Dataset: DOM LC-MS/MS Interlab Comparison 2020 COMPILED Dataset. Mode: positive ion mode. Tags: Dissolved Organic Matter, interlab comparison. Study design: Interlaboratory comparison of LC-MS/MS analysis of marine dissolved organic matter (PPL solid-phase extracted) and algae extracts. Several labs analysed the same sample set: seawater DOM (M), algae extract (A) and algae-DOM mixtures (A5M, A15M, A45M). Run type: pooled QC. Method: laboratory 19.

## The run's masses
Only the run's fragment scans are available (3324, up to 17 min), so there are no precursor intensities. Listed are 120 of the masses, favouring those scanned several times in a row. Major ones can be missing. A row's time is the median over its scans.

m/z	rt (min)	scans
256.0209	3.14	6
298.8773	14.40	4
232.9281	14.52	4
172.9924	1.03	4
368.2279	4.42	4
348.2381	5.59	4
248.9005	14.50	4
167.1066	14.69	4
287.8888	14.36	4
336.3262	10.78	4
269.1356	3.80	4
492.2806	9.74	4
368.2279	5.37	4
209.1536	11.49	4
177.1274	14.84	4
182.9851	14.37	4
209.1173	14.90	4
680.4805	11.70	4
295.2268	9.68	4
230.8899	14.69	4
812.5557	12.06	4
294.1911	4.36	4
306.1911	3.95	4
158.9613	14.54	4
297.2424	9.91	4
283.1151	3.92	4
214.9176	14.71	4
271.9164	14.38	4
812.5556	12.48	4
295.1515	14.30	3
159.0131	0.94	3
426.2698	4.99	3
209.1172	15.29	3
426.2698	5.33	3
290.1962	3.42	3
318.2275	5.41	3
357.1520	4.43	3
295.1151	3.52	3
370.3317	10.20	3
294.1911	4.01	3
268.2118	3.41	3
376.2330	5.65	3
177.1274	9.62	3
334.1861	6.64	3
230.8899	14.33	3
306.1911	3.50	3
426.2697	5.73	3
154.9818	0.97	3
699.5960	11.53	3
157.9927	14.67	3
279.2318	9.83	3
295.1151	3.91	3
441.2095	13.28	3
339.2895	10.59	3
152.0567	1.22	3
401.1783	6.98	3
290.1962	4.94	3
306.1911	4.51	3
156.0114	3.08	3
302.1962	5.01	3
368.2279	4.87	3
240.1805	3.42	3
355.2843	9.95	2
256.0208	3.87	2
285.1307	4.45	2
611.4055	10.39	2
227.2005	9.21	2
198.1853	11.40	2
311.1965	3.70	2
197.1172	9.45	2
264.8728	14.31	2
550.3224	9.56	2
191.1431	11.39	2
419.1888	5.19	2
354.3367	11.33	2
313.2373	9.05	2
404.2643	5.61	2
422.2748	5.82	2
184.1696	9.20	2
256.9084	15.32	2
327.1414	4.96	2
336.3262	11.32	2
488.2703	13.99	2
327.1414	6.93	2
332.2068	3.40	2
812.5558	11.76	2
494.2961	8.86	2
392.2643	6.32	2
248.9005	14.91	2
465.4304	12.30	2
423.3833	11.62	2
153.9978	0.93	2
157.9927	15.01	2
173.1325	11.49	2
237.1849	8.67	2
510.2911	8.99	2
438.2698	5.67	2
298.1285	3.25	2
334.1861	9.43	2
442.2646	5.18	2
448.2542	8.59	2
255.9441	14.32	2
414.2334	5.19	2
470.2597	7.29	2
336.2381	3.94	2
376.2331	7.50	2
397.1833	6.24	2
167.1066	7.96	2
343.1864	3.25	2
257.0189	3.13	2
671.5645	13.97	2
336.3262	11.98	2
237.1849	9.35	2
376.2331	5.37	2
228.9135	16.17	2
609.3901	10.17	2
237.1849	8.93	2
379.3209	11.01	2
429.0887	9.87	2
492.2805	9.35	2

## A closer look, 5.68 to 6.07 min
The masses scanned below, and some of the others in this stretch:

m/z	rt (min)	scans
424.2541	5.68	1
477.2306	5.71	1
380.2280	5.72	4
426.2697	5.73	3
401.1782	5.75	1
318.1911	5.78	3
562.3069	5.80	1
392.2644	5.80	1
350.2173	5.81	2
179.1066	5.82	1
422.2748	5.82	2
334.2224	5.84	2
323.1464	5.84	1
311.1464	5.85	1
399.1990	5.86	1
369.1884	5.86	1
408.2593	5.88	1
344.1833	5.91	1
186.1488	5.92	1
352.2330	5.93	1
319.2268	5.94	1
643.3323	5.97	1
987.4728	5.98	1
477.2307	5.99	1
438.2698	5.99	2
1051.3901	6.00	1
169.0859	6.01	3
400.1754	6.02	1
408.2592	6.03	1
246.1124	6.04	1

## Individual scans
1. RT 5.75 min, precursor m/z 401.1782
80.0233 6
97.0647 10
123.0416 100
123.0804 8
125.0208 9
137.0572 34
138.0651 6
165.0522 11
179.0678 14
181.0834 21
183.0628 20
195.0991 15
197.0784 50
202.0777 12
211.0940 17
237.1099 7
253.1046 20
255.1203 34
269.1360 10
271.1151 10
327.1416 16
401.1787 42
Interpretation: Ion C17H30NaO9+, likely [M+Na]+ of C17H30O9; structure open.
Peak formulas, by exact mass: m/z 97.0647 C6H9O+; m/z 125.0208 C4H6NaO3+; m/z 137.0572 C6H10NaO2+; m/z 165.0522 C7H10NaO3+; m/z 179.0678 C8H12NaO3+; m/z 181.0834 C8H14NaO3+; m/z 183.0628 C7H12NaO4+; m/z 195.0991 C9H16NaO3+; m/z 197.0784 C8H14NaO4+; m/z 211.0940 C9H16NaO4+; m/z 237.1099 C11H18NaO4+; m/z 253.1046 C11H18NaO5+; m/z 255.1203 C11H20NaO5+; m/z 269.1360 C12H22NaO5+; m/z 271.1151 C11H20NaO6+; m/z 327.1416 C14H24NaO7+ loss of C3H6O2; m/z 401.1787 C17H30NaO9+ precursor

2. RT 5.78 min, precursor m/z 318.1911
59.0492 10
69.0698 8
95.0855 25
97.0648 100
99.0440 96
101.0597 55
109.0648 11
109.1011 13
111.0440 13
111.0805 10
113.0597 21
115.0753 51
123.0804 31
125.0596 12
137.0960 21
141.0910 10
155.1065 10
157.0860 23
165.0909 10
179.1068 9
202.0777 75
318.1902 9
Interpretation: Composition C15H28NO6+; not identified further. Another ion of the same compound would help confirm this.
Peak formulas, by exact mass: m/z 59.0492 C3H7O+; m/z 69.0698 C5H9+; m/z 95.0855 C7H11+; m/z 97.0648 C6H9O+; m/z 99.0440 C5H7O2+; m/z 101.0597 C5H9O2+; m/z 109.0648 C7H9O+; m/z 109.1011 C8H13+; m/z 111.0440 C6H7O2+; m/z 111.0805 C7H11O+; m/z 113.0597 C6H9O2+; m/z 115.0753 C6H11O2+; m/z 125.0596 C7H9O2+; m/z 141.0910 C8H13O2+; m/z 155.1065 C9H15O2+; m/z 157.0860 C8H13O3+; m/z 165.0909 C10H13O2+; m/z 318.1902 C15H28NO6+ precursor

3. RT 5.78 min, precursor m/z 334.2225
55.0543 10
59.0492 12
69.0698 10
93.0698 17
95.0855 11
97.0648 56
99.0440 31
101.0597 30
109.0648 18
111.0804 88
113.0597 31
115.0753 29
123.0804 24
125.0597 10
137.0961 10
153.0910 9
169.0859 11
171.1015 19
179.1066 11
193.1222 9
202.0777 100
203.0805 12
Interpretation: Ion C16H32NO6+, likely [M+NH4]+ of C16H28O6; structure open.
Peak formulas, by exact mass: m/z 55.0543 C4H7+; m/z 59.0492 C3H7O+; m/z 69.0698 C5H9+; m/z 93.0698 C7H9+; m/z 95.0855 C7H11+; m/z 97.0648 C6H9O+; m/z 99.0440 C5H7O2+; m/z 101.0597 C5H9O2+; m/z 109.0648 C7H9O+; m/z 111.0804 C7H11O+; m/z 113.0597 C6H9O2+; m/z 115.0753 C6H11O2+; m/z 125.0597 C7H9O2+; m/z 153.0910 C9H13O2+; m/z 169.0859 C9H13O3+; m/z 171.1015 C9H15O3+; m/z 179.1066 C11H15O2+

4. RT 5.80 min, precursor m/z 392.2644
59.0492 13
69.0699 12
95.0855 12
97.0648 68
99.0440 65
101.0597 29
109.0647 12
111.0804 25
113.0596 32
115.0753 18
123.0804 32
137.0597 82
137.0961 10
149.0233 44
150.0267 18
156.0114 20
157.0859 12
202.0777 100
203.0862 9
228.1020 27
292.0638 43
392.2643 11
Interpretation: Ion C19H38NO7+, likely [M+NH4]+ of C19H34O7; structure open.
Peak formulas, by exact mass: m/z 59.0492 C3H7O+; m/z 69.0699 C5H9+; m/z 95.0855 C7H11+; m/z 97.0648 C6H9O+; m/z 99.0440 C5H7O2+; m/z 101.0597 C5H9O2+; m/z 109.0647 C7H9O+; m/z 111.0804 C7H11O+; m/z 113.0596 C6H9O2+; m/z 115.0753 C6H11O2+; m/z 137.0597 C8H9O2+; m/z 149.0233 C8H5O3+; m/z 157.0859 C8H13O3+; m/z 392.2643 C19H38NO7+ precursor

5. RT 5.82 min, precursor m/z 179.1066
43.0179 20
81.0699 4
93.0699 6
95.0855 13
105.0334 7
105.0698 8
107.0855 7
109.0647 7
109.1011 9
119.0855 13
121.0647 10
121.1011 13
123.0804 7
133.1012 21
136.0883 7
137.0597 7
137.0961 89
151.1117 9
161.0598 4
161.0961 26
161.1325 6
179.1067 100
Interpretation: Composition C11H15O2+; not identified further.
Peak formulas, by exact mass: m/z 43.0179 C2H3O+; m/z 81.0699 C6H9+ loss of C5H6O2; m/z 93.0699 C7H9+ loss of C4H6O2; m/z 95.0855 C7H11+ loss of C4H4O2; m/z 105.0334 C7H5O+ loss of C4H10O; m/z 105.0698 C8H9+ loss of C3H6O2; m/z 107.0855 C8H11+ loss of C3H4O2; m/z 109.0647 C7H9O+ loss of C4H6O; m/z 109.1011 C8H13+ loss of C3H2O2; m/z 119.0855 C9H11+ loss of C2H4O2; m/z 121.0647 C8H9O+ loss of C3H6O; m/z 133.1012 C10H13+ loss of CH2O2; m/z 137.0597 C8H9O2+ loss of C3H6; m/z 151.1117 C10H15O+ loss of CO; m/z 161.0961 C11H13O+ loss of H2O; m/z 179.1067 C11H15O2+ precursor

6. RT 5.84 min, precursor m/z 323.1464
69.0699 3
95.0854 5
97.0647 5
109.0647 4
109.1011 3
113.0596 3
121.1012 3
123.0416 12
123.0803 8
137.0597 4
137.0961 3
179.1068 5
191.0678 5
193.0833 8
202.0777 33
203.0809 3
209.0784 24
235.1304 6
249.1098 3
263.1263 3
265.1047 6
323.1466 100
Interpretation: Ion C15H24NaO6+, likely [M+Na]+ of C15H24O6; structure open.
Peak formulas, by exact mass: m/z 69.0699 C5H9+; m/z 95.0854 C7H11+; m/z 97.0647 C6H9O+; m/z 109.0647 C7H9O+; m/z 109.1011 C8H13+; m/z 113.0596 C6H9O2+; m/z 137.0597 C8H9O2+; m/z 179.1068 C11H15O2+; m/z 191.0678 C9H12NaO3+; m/z 193.0833 C9H14NaO3+; m/z 209.0784 C9H14NaO4+; m/z 235.1304 C12H20NaO3+ loss of C3H4O3; m/z 249.1098 C12H18NaO4+ loss of C3H6O2; m/z 263.1263 C13H20NaO4+ loss of C2H4O2; m/z 265.1047 C12H18NaO5+ loss of C3H6O; m/z 323.1466 C15H24NaO6+ precursor

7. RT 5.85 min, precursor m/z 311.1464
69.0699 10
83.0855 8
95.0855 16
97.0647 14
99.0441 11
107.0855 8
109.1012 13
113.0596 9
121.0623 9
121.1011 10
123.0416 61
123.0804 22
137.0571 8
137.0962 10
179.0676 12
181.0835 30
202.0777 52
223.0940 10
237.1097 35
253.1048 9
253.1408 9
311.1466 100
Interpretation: Tentative composition C14H24NaO6+.
Peak formulas, by exact mass: m/z 69.0699 C5H9+; m/z 83.0855 C6H11+; m/z 95.0855 C7H11+; m/z 97.0647 C6H9O+; m/z 99.0441 C5H7O2+; m/z 107.0855 C8H11+; m/z 109.1012 C8H13+; m/z 113.0596 C6H9O2+; m/z 121.0623 C6H10NaO+; m/z 137.0571 C6H10NaO2+; m/z 179.0676 C8H12NaO3+; m/z 181.0835 C8H14NaO3+; m/z 223.0940 C10H16NaO4+ loss of C4H8O2; m/z 237.1097 C11H18NaO4+ loss of C3H6O2; m/z 253.1048 C11H18NaO5+ loss of C3H6O; m/z 253.1408 C12H22NaO4+ loss of C2H2O2; m/z 311.1466 C14H24NaO6+ precursor

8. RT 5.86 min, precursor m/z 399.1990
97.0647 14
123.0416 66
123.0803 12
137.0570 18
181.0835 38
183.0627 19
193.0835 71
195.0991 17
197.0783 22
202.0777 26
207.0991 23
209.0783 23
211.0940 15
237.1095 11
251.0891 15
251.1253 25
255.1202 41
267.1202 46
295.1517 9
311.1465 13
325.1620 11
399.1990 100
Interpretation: Ion C18H32NaO8+, likely [M+Na]+ of C18H32O8; structure open.
Peak formulas, by exact mass: m/z 97.0647 C6H9O+; m/z 137.0570 C6H10NaO2+; m/z 181.0835 C8H14NaO3+; m/z 183.0627 C7H12NaO4+; m/z 193.0835 C9H14NaO3+; m/z 195.0991 C9H16NaO3+; m/z 197.0783 C8H14NaO4+; m/z 207.0991 C10H16NaO3+; m/z 209.0783 C9H14NaO4+; m/z 211.0940 C9H16NaO4+; m/z 237.1095 C11H18NaO4+; m/z 251.0891 C11H16NaO5+; m/z 251.1253 C12H20NaO4+; m/z 255.1202 C11H20NaO5+; m/z 267.1202 C12H20NaO5+; m/z 295.1517 C14H24NaO5+; m/z 311.1465 C14H24NaO6+ loss of C4H8O2; m/z 325.1620 C15H26NaO6+ loss of C3H6O2; m/z 399.1990 C18H32NaO8+ precursor

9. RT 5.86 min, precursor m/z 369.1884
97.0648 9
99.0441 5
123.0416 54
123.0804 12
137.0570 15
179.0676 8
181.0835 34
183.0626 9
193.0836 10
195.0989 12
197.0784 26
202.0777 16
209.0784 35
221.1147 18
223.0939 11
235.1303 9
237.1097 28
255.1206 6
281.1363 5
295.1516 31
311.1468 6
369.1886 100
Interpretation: Ion C17H30NaO7+, likely [M+Na]+ of C17H30O7; structure open.
Peak formulas, by exact mass: m/z 97.0648 C6H9O+; m/z 99.0441 C5H7O2+; m/z 137.0570 C6H10NaO2+; m/z 179.0676 C8H12NaO3+; m/z 181.0835 C8H14NaO3+; m/z 183.0626 C7H12NaO4+; m/z 193.0836 C9H14NaO3+; m/z 195.0989 C9H16NaO3+; m/z 197.0784 C8H14NaO4+; m/z 209.0784 C9H14NaO4+; m/z 221.1147 C11H18NaO3+; m/z 223.0939 C10H16NaO4+; m/z 235.1303 C12H20NaO3+; m/z 237.1097 C11H18NaO4+; m/z 255.1206 C11H20NaO5+; m/z 281.1363 C13H22NaO5+ loss of C4H8O2; m/z 295.1516 C14H24NaO5+ loss of C3H6O2; m/z 311.1468 C14H24NaO6+ loss of C3H6O; m/z 369.1886 C17H30NaO7+ precursor

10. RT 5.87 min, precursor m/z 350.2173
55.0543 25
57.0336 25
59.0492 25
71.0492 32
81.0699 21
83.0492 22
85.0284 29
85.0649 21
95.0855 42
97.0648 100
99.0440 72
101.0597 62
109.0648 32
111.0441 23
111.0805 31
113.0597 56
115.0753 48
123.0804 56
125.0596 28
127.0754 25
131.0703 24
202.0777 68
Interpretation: Ion C16H32NO7+, likely [M+NH4]+ of C16H28O7; structure open.
Peak formulas, by exact mass: m/z 55.0543 C4H7+; m/z 57.0336 C3H5O+; m/z 59.0492 C3H7O+; m/z 71.0492 C4H7O+; m/z 81.0699 C6H9+; m/z 83.0492 C5H7O+; m/z 85.0284 C4H5O2+; m/z 85.0649 C5H9O+; m/z 95.0855 C7H11+; m/z 97.0648 C6H9O+; m/z 99.0440 C5H7O2+; m/z 101.0597 C5H9O2+; m/z 109.0648 C7H9O+; m/z 111.0441 C6H7O2+; m/z 111.0805 C7H11O+; m/z 113.0597 C6H9O2+; m/z 115.0753 C6H11O2+; m/z 125.0596 C7H9O2+; m/z 127.0754 C7H11O2+; m/z 131.0703 C6H11O3+

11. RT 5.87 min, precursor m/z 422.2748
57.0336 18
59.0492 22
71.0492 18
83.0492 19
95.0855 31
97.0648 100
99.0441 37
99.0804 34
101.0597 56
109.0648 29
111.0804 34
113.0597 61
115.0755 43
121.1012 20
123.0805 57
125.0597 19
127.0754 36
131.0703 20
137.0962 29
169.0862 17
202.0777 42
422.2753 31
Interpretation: Ion C20H40NO8+, likely [M+NH4]+ of C20H36O8; structure open.
Peak formulas, by exact mass: m/z 57.0336 C3H5O+; m/z 59.0492 C3H7O+; m/z 71.0492 C4H7O+; m/z 83.0492 C5H7O+; m/z 95.0855 C7H11+; m/z 97.0648 C6H9O+; m/z 99.0441 C5H7O2+; m/z 99.0804 C6H11O+; m/z 101.0597 C5H9O2+; m/z 109.0648 C7H9O+; m/z 111.0804 C7H11O+; m/z 113.0597 C6H9O2+; m/z 115.0755 C6H11O2+; m/z 125.0597 C7H9O2+; m/z 127.0754 C7H11O2+; m/z 131.0703 C6H11O3+; m/z 169.0862 C9H13O3+; m/z 422.2753 C20H40NO8+ precursor

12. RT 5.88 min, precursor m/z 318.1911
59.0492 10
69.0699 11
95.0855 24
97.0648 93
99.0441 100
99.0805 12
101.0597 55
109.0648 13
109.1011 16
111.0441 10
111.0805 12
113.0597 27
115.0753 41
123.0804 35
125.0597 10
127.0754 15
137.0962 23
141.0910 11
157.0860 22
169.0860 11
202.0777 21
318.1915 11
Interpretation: Composition C15H28NO6+; not identified further.
Peak formulas, by exact mass: m/z 59.0492 C3H7O+; m/z 69.0699 C5H9+; m/z 95.0855 C7H11+; m/z 97.0648 C6H9O+; m/z 99.0441 C5H7O2+; m/z 99.0805 C6H11O+; m/z 101.0597 C5H9O2+; m/z 109.0648 C7H9O+; m/z 109.1011 C8H13+; m/z 111.0441 C6H7O2+; m/z 111.0805 C7H11O+; m/z 113.0597 C6H9O2+; m/z 115.0753 C6H11O2+; m/z 125.0597 C7H9O2+; m/z 127.0754 C7H11O2+; m/z 141.0910 C8H13O2+; m/z 157.0860 C8H13O3+; m/z 169.0860 C9H13O3+; m/z 318.1915 C15H28NO6+ precursor

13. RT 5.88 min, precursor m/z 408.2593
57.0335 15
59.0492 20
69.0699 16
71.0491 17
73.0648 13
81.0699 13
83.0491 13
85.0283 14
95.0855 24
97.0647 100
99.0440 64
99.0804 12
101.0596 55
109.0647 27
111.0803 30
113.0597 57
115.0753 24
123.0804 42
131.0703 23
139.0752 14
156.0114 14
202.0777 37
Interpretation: Ion C19H38NO8+, likely [M+NH4]+ of C19H34O8; structure open.
Peak formulas, by exact mass: m/z 57.0335 C3H5O+; m/z 59.0492 C3H7O+; m/z 69.0699 C5H9+; m/z 71.0491 C4H7O+; m/z 73.0648 C4H9O+; m/z 81.0699 C6H9+; m/z 83.0491 C5H7O+; m/z 85.0283 C4H5O2+; m/z 95.0855 C7H11+; m/z 97.0647 C6H9O+; m/z 99.0440 C5H7O2+; m/z 99.0804 C6H11O+; m/z 101.0596 C5H9O2+; m/z 109.0647 C7H9O+; m/z 111.0803 C7H11O+; m/z 113.0597 C6H9O2+; m/z 115.0753 C6H11O2+; m/z 131.0703 C6H11O3+; m/z 139.0752 C8H11O2+

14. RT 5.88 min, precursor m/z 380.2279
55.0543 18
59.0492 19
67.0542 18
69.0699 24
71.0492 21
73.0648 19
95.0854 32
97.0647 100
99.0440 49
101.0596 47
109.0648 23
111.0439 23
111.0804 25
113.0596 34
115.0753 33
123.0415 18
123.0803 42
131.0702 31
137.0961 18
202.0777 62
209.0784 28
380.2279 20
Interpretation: Ion C17H34NO8+, likely [M+NH4]+ of C17H30O8; structure open.
Peak formulas, by exact mass: m/z 55.0543 C4H7+; m/z 59.0492 C3H7O+; m/z 67.0542 C5H7+; m/z 69.0699 C5H9+; m/z 71.0492 C4H7O+; m/z 73.0648 C4H9O+; m/z 95.0854 C7H11+; m/z 97.0647 C6H9O+; m/z 99.0440 C5H7O2+; m/z 101.0596 C5H9O2+; m/z 109.0648 C7H9O+; m/z 111.0439 C6H7O2+; m/z 111.0804 C7H11O+; m/z 113.0596 C6H9O2+; m/z 115.0753 C6H11O2+; m/z 131.0702 C6H11O3+; m/z 380.2279 C17H34NO8+ precursor

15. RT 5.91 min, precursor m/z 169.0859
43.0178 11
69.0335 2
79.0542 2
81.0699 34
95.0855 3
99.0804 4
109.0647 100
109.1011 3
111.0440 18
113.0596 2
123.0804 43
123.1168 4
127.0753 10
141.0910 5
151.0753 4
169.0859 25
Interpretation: Composition C9H13O3+; not identified further.
Peak formulas, by exact mass: m/z 43.0178 C2H3O+; m/z 81.0699 C6H9+ loss of C3H4O3; m/z 109.0647 C7H9O+ loss of C2H4O2; m/z 111.0440 C6H7O2+ loss of C3H6O; m/z 127.0753 C7H11O2+ loss of C2H2O; m/z 141.0910 C8H13O2+ loss of CO; m/z 151.0753 C9H11O2+ loss of H2O; m/z 169.0859 C9H13O3+ precursor

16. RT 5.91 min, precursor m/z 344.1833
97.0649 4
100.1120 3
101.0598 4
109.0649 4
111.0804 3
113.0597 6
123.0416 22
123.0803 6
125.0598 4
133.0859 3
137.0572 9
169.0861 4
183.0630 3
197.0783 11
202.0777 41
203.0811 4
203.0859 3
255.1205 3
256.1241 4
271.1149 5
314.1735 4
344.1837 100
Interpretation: Tentative composition C18H27NNaO4+. Another ion of the same compound would help confirm this.
Peak formulas, by exact mass: m/z 97.0649 C6H9O+; m/z 100.1120 C6H14N+; m/z 101.0598 C5H9O2+; m/z 109.0649 C7H9O+; m/z 111.0804 C7H11O+; m/z 113.0597 C6H9O2+; m/z 125.0598 C7H9O2+; m/z 137.0572 C6H10NaO2+; m/z 169.0861 C9H13O3+; m/z 183.0630 C7H12NaO4+; m/z 197.0783 C8H14NaO4+; m/z 203.0859 C16H11+; m/z 314.1735 C17H25NNaO3+ loss of CH2O; m/z 344.1837 C18H27NNaO4+ precursor

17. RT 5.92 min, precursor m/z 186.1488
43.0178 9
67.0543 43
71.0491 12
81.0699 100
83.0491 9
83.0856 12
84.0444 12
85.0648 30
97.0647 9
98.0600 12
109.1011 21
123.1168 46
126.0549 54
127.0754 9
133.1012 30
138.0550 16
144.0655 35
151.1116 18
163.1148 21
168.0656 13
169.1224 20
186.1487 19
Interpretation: Ion C10H20NO2+, likely [M+NH4]+ of C10H16O2; structure open.
Structure candidates for C10H16O2 [M+NH4]+, most likely first: Massoia lactone, CCCCCC1CC=CC(=O)O1, p=0.14; not listed, p=0.86
Peak formulas, by exact mass: m/z 43.0178 C2H3O+; m/z 67.0543 C5H7+; m/z 71.0491 C4H7O+; m/z 81.0699 C6H9+; m/z 83.0491 C5H7O+; m/z 83.0856 C6H11+; m/z 85.0648 C5H9O+; m/z 97.0647 C6H9O+ loss of C4H11NO; m/z 109.1011 C8H13+ loss of C2H7NO2; m/z 127.0754 C7H11O2+ loss of C3H9N; m/z 133.1012 C10H13+ loss of 2 H2O + NH3; m/z 151.1116 C10H15O+ loss of H2O + NH3; m/z 169.1224 C10H17O2+ loss of NH3; m/z 186.1487 C10H20NO2+ precursor

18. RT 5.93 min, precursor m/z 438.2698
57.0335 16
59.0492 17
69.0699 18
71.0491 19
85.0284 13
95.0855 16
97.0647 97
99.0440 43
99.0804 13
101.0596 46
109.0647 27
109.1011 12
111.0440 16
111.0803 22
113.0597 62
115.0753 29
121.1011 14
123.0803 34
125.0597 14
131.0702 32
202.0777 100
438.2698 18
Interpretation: Ion C20H40NO9+, likely [M+NH4]+ of C20H36O9; structure open.
Peak formulas, by exact mass: m/z 57.0335 C3H5O+; m/z 59.0492 C3H7O+; m/z 69.0699 C5H9+; m/z 71.0491 C4H7O+; m/z 85.0284 C4H5O2+; m/z 95.0855 C7H11+; m/z 97.0647 C6H9O+; m/z 99.0440 C5H7O2+; m/z 99.0804 C6H11O+; m/z 101.0596 C5H9O2+; m/z 109.0647 C7H9O+; m/z 109.1011 C8H13+; m/z 111.0440 C6H7O2+; m/z 111.0803 C7H11O+; m/z 113.0597 C6H9O2+; m/z 115.0753 C6H11O2+; m/z 125.0597 C7H9O2+; m/z 131.0702 C6H11O3+; m/z 438.2698 C20H40NO9+ precursor

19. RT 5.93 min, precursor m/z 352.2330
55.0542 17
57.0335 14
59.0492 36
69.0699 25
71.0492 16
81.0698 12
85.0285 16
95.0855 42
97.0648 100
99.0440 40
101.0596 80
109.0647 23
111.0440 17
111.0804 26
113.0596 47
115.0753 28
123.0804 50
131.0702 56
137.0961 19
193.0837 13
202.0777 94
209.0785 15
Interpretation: Ion C16H34NO7+, likely [M+NH4]+ of C16H30O7; structure open.
Peak formulas, by exact mass: m/z 55.0542 C4H7+; m/z 57.0335 C3H5O+; m/z 59.0492 C3H7O+; m/z 69.0699 C5H9+; m/z 71.0492 C4H7O+; m/z 81.0698 C6H9+; m/z 85.0285 C4H5O2+; m/z 95.0855 C7H11+; m/z 97.0648 C6H9O+; m/z 99.0440 C5H7O2+; m/z 101.0596 C5H9O2+; m/z 109.0647 C7H9O+; m/z 111.0440 C6H7O2+; m/z 111.0804 C7H11O+; m/z 113.0596 C6H9O2+; m/z 115.0753 C6H11O2+; m/z 131.0702 C6H11O3+

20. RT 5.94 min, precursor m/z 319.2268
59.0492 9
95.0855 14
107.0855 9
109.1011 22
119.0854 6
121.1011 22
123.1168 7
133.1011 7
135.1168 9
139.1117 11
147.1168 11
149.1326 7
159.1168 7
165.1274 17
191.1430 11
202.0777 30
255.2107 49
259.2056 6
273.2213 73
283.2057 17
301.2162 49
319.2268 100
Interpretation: Composition C20H31O3+; not identified further.
Peak formulas, by exact mass: m/z 59.0492 C3H7O+; m/z 95.0855 C7H11+; m/z 107.0855 C8H11+; m/z 109.1011 C8H13+; m/z 119.0854 C9H11+; m/z 133.1011 C10H13+; m/z 135.1168 C10H15+; m/z 139.1117 C9H15O+; m/z 147.1168 C11H15+; m/z 149.1326 C11H17+; m/z 159.1168 C12H15+; m/z 165.1274 C11H17O+; m/z 191.1430 C13H19O+; m/z 255.2107 C19H27+ loss of CH2O2 + H2O; m/z 259.2056 C18H27O+ loss of C2H4O2; m/z 273.2213 C19H29O+ loss of CH2O2; m/z 283.2057 C20H27O+ loss of 2 H2O; m/z 301.2162 C20H29O2+ loss of H2O; m/z 319.2268 C20H31O3+ precursor

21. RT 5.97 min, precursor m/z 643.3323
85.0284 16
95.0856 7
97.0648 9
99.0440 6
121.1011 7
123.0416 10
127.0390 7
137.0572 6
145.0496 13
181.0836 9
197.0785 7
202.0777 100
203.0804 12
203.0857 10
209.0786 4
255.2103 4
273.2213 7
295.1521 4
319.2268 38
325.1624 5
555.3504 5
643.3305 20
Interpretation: Tentative composition C32H51O13+.
Peak formulas, by exact mass: m/z 85.0284 C4H5O2+; m/z 95.0856 C7H11+; m/z 97.0648 C6H9O+; m/z 99.0440 C5H7O2+; m/z 127.0390 C6H7O3+; m/z 145.0496 C6H9O4+; m/z 203.0857 C16H11+; m/z 255.2103 C19H27+; m/z 273.2213 C19H29O+; m/z 319.2268 C20H31O3+; m/z 643.3305 C32H51O13+ precursor

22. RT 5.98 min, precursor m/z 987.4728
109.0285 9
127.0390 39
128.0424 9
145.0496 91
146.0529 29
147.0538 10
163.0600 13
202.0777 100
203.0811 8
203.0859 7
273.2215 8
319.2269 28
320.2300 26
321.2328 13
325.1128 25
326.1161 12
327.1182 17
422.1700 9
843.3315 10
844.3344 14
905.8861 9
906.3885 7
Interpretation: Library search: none. No formula scored well. By mass alone: 163.0600 C6H11O5+, 145.0496 C6H9O4+, 127.0390 C6H7O3+, 109.0285 C6H5O2+.

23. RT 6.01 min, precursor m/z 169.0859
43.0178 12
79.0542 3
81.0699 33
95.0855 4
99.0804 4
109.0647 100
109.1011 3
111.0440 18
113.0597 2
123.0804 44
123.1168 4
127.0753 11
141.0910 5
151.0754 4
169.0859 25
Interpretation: Composition C9H13O3+; not identified further.
Peak formulas, by exact mass: m/z 43.0178 C2H3O+; m/z 81.0699 C6H9+ loss of C3H4O3; m/z 95.0855 C7H11+ loss of C2H2O3; m/z 109.0647 C7H9O+ loss of C2H4O2; m/z 111.0440 C6H7O2+ loss of C3H6O; m/z 127.0753 C7H11O2+ loss of C2H2O; m/z 141.0910 C8H13O2+ loss of CO; m/z 151.0754 C9H11O2+ loss of H2O; m/z 169.0859 C9H13O3+ precursor

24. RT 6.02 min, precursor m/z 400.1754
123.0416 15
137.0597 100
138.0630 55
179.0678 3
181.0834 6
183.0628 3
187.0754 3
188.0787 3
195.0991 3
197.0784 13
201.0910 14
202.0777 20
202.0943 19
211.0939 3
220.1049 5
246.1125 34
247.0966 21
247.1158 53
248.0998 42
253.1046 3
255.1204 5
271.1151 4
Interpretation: Tentative composition C22H26NO6+.

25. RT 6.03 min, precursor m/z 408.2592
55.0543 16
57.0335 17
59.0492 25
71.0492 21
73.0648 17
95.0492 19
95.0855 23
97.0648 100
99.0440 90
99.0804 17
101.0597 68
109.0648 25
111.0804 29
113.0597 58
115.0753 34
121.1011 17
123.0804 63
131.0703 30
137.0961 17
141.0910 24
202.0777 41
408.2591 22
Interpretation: Ion C19H38NO8+, likely [M+NH4]+ of C19H34O8; structure open.
Peak formulas, by exact mass: m/z 55.0543 C4H7+; m/z 57.0335 C3H5O+; m/z 59.0492 C3H7O+; m/z 71.0492 C4H7O+; m/z 73.0648 C4H9O+; m/z 95.0492 C6H7O+; m/z 95.0855 C7H11+; m/z 97.0648 C6H9O+; m/z 99.0440 C5H7O2+; m/z 99.0804 C6H11O+; m/z 101.0597 C5H9O2+; m/z 109.0648 C7H9O+; m/z 111.0804 C7H11O+; m/z 113.0597 C6H9O2+; m/z 115.0753 C6H11O2+; m/z 131.0703 C6H11O3+; m/z 141.0910 C8H13O2+; m/z 408.2591 C19H38NO8+ precursor

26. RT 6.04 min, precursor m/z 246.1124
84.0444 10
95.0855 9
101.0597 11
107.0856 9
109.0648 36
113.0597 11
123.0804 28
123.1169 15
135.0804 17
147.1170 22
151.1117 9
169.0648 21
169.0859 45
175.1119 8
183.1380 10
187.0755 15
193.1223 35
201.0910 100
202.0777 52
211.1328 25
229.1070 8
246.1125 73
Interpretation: Tentative composition C14H16NO3+.
Peak formulas, by exact mass: m/z 84.0444 C4H6NO+; m/z 95.0855 C7H11+; m/z 101.0597 C5H9O2+; m/z 107.0856 C8H11+; m/z 109.0648 C7H9O+; m/z 113.0597 C6H9O2+; m/z 135.0804 C9H11O+; m/z 147.1170 C11H15+ loss of C3HNO3; m/z 169.0648 C12H9O+ loss of C2H7NO2; m/z 169.0859 C9H13O3+ loss of C5H3N; m/z 175.1119 C12H15O+ loss of C2HNO2; m/z 187.0755 C12H11O2+ loss of C2H5NO; m/z 201.0910 C13H13O2+ loss of CH3NO; m/z 246.1125 C14H16NO3+ precursor

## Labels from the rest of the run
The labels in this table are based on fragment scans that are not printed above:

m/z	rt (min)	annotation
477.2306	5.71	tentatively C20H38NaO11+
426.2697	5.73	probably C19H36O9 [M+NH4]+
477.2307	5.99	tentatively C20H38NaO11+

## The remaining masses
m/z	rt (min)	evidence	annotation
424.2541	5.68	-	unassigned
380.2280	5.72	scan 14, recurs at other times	probably C17H30O8 [M+NH4]+ (perhaps background, or a peak's tail)
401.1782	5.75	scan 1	probably C17H30O9 [M+Na]+
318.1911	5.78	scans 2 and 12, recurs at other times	probably C15H28NO6+ (perhaps background, or a peak's tail)
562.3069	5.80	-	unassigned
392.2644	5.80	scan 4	probably C19H34O7 [M+NH4]+
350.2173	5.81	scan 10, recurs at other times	probably C16H28O7 [M+NH4]+ (perhaps background, or a peak's tail)
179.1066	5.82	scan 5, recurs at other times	C11H15O2+ (perhaps background, or a peak's tail)
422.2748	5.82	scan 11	probably C20H36O8 [M+NH4]+
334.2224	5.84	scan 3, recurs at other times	probably C16H28O6 [M+NH4]+ (perhaps background, or a peak's tail)
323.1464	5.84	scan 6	probably C15H24O6 [M+Na]+
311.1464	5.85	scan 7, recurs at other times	tentatively C14H24NaO6+ (perhaps background, or a peak's tail)
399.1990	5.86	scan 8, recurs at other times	probably C18H32O8 [M+Na]+ (perhaps background, or a peak's tail)
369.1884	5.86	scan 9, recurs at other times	probably C17H30O7 [M+Na]+ (perhaps background, or a peak's tail)
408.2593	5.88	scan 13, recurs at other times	probably C19H34O8 [M+NH4]+ (perhaps background, or a peak's tail)
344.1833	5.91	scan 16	tentatively C18H27NNaO4+
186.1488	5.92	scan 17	probably C10H16O2 [M+NH4]+
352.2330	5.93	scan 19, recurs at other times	probably C16H30O7 [M+NH4]+ (perhaps background, or a peak's tail)
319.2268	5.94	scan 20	C20H31O3+
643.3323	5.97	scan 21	tentatively C32H51O13+
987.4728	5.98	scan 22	unassigned
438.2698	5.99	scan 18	probably C20H36O9 [M+NH4]+
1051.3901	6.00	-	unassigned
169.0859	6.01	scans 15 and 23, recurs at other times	C9H13O3+ (perhaps background, or a peak's tail)
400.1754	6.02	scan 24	tentatively C22H26NO6+
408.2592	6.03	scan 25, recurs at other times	probably C19H34O8 [M+NH4]+ (perhaps background, or a peak's tail)
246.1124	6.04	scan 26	tentatively C14H16NO3+